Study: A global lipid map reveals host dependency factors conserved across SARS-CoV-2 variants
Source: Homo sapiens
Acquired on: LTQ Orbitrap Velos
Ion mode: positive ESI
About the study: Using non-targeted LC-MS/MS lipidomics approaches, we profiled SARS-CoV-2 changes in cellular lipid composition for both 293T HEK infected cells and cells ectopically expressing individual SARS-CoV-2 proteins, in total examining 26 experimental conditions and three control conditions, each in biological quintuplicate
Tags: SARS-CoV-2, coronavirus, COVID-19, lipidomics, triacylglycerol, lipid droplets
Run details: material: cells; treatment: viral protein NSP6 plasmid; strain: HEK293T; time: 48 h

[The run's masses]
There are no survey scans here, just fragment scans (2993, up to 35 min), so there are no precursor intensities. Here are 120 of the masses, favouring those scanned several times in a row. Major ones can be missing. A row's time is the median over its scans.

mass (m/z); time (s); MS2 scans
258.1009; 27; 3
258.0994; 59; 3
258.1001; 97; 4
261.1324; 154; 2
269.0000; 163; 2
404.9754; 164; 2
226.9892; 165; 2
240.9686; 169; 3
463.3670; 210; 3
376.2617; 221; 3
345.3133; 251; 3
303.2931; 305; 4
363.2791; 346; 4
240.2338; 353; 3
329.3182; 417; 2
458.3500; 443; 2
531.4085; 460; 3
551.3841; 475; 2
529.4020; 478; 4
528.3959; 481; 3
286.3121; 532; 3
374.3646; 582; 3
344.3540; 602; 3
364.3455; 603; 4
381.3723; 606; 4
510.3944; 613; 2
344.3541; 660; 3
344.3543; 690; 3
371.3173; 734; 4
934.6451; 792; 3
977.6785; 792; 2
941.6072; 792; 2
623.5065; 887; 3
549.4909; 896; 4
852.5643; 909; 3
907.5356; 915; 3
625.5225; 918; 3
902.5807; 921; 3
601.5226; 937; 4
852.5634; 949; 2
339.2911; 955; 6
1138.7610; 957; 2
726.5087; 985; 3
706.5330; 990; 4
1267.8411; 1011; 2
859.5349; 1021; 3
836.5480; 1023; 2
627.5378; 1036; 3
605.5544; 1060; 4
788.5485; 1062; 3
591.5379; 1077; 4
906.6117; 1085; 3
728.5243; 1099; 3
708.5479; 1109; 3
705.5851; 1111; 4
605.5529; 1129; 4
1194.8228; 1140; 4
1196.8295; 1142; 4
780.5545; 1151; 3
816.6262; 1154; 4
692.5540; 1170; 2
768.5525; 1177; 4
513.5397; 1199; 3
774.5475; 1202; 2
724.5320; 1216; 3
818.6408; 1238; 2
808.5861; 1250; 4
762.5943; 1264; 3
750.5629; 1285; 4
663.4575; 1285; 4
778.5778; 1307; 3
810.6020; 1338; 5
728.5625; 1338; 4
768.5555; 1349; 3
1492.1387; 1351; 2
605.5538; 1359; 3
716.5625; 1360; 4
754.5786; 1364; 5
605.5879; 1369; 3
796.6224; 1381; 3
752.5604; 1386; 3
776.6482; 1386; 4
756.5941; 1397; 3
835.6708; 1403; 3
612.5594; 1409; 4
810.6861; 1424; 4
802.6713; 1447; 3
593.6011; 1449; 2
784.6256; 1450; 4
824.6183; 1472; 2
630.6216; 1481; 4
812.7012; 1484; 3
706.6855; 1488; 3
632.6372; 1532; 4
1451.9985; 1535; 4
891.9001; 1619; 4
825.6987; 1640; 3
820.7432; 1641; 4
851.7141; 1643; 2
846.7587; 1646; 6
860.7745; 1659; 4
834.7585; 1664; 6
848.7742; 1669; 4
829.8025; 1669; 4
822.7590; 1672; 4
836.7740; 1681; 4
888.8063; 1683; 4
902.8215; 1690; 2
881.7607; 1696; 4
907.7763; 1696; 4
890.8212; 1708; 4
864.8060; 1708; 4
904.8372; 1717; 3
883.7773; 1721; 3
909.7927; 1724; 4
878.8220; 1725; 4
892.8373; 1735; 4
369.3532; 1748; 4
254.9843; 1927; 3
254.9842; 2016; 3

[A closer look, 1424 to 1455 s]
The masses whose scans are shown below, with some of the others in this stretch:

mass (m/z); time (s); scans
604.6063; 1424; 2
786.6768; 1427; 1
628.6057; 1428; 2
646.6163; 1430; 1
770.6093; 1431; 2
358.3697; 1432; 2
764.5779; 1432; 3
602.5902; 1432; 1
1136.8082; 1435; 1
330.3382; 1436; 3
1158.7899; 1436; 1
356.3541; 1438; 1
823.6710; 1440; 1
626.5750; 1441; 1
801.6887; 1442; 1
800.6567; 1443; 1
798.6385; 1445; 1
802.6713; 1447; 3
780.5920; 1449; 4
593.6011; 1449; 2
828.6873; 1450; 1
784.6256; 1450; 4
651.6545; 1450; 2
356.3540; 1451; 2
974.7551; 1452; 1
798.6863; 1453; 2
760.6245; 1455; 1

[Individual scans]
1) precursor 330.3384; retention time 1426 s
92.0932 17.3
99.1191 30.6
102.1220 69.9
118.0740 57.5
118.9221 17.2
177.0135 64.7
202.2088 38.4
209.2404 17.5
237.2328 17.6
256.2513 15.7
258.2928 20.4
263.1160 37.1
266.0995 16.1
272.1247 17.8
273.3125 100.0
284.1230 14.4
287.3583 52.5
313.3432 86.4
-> Ion formula probably C20H44NO2+. Much of the strong signal is not assigned to this ion.

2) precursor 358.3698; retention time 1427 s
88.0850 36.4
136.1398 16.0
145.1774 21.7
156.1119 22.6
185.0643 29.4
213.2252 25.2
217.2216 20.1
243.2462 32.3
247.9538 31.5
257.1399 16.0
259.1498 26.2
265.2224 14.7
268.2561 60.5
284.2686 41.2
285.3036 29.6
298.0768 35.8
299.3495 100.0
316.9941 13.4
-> Ion formula probably C22H48NO2+.

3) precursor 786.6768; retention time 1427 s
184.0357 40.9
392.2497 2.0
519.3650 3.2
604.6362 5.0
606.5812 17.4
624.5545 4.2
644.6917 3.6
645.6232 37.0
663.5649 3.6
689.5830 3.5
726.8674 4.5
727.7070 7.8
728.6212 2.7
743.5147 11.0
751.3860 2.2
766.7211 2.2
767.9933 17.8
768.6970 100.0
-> Ion formula probably C46H90NO8+. The selected precursor is its M+2 isotope peak.

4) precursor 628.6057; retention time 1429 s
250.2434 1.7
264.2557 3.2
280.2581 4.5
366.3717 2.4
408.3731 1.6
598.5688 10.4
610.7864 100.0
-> Composition C42H78NO2+; not identified further. A better scan would help confirm this. Much of the strong signal is not assigned to this ion.

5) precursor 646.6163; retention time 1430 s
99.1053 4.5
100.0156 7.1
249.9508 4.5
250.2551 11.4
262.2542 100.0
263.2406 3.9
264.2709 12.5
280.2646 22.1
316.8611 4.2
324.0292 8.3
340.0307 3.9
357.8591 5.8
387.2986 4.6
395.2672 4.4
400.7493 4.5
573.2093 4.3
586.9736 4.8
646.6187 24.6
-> C42H80NO3+; most likely C42H79NO3 as [M+H]+. No structure assigned. A better scan would help confirm this.

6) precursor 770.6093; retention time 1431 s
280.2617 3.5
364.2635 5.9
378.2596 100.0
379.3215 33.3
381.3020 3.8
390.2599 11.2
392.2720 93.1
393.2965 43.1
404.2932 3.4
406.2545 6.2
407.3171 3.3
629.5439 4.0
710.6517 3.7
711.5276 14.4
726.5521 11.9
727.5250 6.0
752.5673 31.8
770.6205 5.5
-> Fragment formulas: 379.3215 C24H43O3+, 364.2635 C18H39NO4P+. Ion formula probably C44H85NO7P+.

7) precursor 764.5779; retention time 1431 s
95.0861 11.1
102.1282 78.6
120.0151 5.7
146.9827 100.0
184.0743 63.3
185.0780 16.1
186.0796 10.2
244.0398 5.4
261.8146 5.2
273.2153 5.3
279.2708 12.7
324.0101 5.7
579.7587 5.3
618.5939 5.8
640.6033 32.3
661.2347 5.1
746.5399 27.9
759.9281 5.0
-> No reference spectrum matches. Formula: undetermined. Low-mass fragments fit 102.1282 C6H16N+, 95.0861 C7H11+.

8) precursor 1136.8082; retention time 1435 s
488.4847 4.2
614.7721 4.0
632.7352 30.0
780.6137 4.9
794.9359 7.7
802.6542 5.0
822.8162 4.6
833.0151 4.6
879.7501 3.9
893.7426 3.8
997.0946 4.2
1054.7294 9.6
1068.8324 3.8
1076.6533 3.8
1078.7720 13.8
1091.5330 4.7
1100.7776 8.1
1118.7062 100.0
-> Ion formula probably C60H114NO18+. A better scan would help confirm this. Much of the strong signal is not assigned to this ion.

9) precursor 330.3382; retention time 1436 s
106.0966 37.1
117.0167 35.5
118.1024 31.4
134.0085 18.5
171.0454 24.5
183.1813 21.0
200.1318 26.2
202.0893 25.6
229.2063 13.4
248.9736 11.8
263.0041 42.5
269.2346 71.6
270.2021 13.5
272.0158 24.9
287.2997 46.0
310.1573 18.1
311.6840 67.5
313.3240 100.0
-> Ion formula probably C20H44NO2+. Much of the strong signal is not assigned to this ion.

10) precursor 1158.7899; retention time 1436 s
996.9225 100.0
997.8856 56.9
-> Ion formula probably C60H113NNaO18+. Another ion of the same compound would help confirm this.

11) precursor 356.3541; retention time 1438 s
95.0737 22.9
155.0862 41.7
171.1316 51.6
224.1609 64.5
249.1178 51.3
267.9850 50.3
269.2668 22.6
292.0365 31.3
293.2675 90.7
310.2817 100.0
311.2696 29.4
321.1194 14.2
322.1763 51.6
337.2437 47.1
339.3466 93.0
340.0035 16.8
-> Ion formula probably C22H46NO2+. Much of the strong signal is not assigned to this ion.

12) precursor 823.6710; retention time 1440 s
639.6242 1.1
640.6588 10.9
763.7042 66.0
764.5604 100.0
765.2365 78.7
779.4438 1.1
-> Ion formula probably C46H93N2NaO6P+. A better scan would help confirm this. Much of the strong signal is not assigned to this ion.

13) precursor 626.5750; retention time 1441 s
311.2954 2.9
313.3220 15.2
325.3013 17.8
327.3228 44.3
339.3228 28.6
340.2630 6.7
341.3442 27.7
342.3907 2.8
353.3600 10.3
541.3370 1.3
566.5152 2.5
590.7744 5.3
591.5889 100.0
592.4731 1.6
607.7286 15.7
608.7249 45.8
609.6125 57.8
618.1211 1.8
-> Ion formula probably C38H76NO5+. A better scan would help confirm this. Much of the strong signal is not assigned to this ion.

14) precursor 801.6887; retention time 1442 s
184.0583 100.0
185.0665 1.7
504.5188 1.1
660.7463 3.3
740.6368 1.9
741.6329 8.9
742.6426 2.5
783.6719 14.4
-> Ion formula probably C46H94N2O6P+. A better scan would help confirm this. Much of the strong signal is not assigned to this ion.

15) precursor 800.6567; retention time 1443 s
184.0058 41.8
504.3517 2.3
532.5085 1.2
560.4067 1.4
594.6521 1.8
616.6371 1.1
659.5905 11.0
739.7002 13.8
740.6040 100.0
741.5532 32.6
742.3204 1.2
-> Composition C46H91NO7P+; not identified further. A better scan would help confirm this.

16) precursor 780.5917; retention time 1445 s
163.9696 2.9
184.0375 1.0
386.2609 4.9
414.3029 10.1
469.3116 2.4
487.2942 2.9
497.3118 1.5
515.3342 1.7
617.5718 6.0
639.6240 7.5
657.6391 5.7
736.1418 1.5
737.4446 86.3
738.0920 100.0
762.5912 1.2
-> Ion formula probably C43H84NNaO7P+. Another ion of the same compound would help confirm this. Much of the strong signal is not assigned to this ion.

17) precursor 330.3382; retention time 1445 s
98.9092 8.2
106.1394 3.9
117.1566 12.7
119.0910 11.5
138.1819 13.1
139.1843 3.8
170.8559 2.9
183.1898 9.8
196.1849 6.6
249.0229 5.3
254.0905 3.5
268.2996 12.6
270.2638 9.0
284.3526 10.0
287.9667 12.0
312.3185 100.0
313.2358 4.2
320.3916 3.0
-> Ion formula probably C20H44NO2+. Much of the strong signal is not assigned to this ion.

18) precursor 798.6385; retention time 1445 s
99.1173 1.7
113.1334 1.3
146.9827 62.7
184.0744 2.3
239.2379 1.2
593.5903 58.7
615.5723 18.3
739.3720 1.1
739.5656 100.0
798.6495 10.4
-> Fragments: 739.5656 C41H81NaO7P+, 146.9827 C2H5NaO4P+. Likely the lipid PC O-36:0 (C44H90NO7P, [M+Na]+).

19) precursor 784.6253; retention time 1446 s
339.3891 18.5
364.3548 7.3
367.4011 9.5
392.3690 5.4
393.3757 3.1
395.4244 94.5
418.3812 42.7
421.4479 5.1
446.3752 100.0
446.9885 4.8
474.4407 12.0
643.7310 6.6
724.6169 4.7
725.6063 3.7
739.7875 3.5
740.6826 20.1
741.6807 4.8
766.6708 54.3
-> Ion formula probably C45H87NO7P+.

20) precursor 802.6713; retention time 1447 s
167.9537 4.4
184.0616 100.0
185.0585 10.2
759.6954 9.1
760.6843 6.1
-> Ion formula probably C46H93NO7P+. A better scan would help confirm this.

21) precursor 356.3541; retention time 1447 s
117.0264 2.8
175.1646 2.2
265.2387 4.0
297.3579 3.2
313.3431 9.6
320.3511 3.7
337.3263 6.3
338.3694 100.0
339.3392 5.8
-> Composition C22H46NO2+; not identified further. Much of the strong signal is not assigned to this ion.

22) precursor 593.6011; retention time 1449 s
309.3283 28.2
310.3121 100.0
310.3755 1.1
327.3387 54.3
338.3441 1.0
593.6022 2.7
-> Fragment formulas: 327.3387 C20H43N2O+, 310.3121 C20H40NO+, 309.3283 C20H41N2+. [M+H]+ of C38H76N2O2; probably CCCCCCCCCCCCCCCCCC(=O)NCCNC(=O)CCCCCCCCCCCCCCCCC or a near isomer.

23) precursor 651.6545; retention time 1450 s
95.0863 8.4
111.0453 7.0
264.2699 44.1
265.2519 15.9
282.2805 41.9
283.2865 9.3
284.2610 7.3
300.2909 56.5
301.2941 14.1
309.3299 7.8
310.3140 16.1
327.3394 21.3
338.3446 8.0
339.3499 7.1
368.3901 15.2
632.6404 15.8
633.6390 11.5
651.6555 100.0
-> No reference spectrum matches. Formula candidates: C40H83N4O2+, score 0.21. Low-mass fragments fit 95.0863 C7H11+.

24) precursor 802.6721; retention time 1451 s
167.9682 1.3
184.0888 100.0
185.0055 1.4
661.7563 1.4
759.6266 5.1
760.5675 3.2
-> C46H93NO7P+; most likely C46H92NO7P as [M+H]+. No structure assigned. A better scan would help confirm this.

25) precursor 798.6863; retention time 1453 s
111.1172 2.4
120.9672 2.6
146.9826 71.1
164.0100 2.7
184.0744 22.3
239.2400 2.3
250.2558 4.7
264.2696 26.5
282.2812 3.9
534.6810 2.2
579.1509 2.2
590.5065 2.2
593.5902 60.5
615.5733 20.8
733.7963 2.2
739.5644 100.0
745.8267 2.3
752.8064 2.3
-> Ion formula probably C47H92NO8+. A better scan would help confirm this.

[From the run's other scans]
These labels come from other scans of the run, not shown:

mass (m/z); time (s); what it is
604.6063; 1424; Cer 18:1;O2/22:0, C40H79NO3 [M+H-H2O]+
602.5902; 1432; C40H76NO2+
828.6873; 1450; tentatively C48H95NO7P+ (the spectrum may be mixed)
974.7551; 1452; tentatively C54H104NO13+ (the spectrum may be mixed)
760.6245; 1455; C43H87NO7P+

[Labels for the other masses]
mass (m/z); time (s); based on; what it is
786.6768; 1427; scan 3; perhaps an isotope peak of C46H90NO8+
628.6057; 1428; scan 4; probably C42H78NO2+ (the spectrum may be mixed)
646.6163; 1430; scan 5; probably C42H79NO3 [M+H]+
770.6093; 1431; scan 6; tentatively C44H85NO7P+
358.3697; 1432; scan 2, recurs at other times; tentatively C22H48NO2+ (perhaps background, or a peak's tail)
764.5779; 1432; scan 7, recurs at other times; unassigned (perhaps background, or a peak's tail)
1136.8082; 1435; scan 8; tentatively C60H114NO18+ (the spectrum may be mixed)
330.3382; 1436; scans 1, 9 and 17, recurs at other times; tentatively C20H44NO2+ (the spectrum may be mixed) (perhaps background, or a peak's tail)
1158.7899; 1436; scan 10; tentatively C60H113NNaO18+
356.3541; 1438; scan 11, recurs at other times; tentatively C22H46NO2+ (the spectrum may be mixed) (perhaps background, or a peak's tail)
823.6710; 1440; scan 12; tentatively C46H93N2NaO6P+ (the spectrum may be mixed)
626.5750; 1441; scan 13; tentatively C38H76NO5+ (the spectrum may be mixed)
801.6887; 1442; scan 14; tentatively C46H94N2O6P+ (the spectrum may be mixed)
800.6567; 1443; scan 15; probably C46H91NO7P+
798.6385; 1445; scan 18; likely PC O-36:0, C44H90NO7P [M+Na]+
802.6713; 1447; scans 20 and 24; probably C46H92NO7P [M+H]+
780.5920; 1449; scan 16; tentatively C43H84NNaO7P+ (the spectrum may be mixed)
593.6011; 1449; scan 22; likely CCCCCCCCCCCCCCCCCC(=O)NCCNC(=O)CCCCCCCCCCCCCCCCC or an isomer, C38H76N2O2 [M+H]+, usually a lab contaminant
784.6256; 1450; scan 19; tentatively C45H87NO7P+
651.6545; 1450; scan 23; unassigned
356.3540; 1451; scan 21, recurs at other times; probably C22H46NO2+ (the spectrum may be mixed) (perhaps background, or a peak's tail)
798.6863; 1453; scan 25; tentatively C47H92NO8+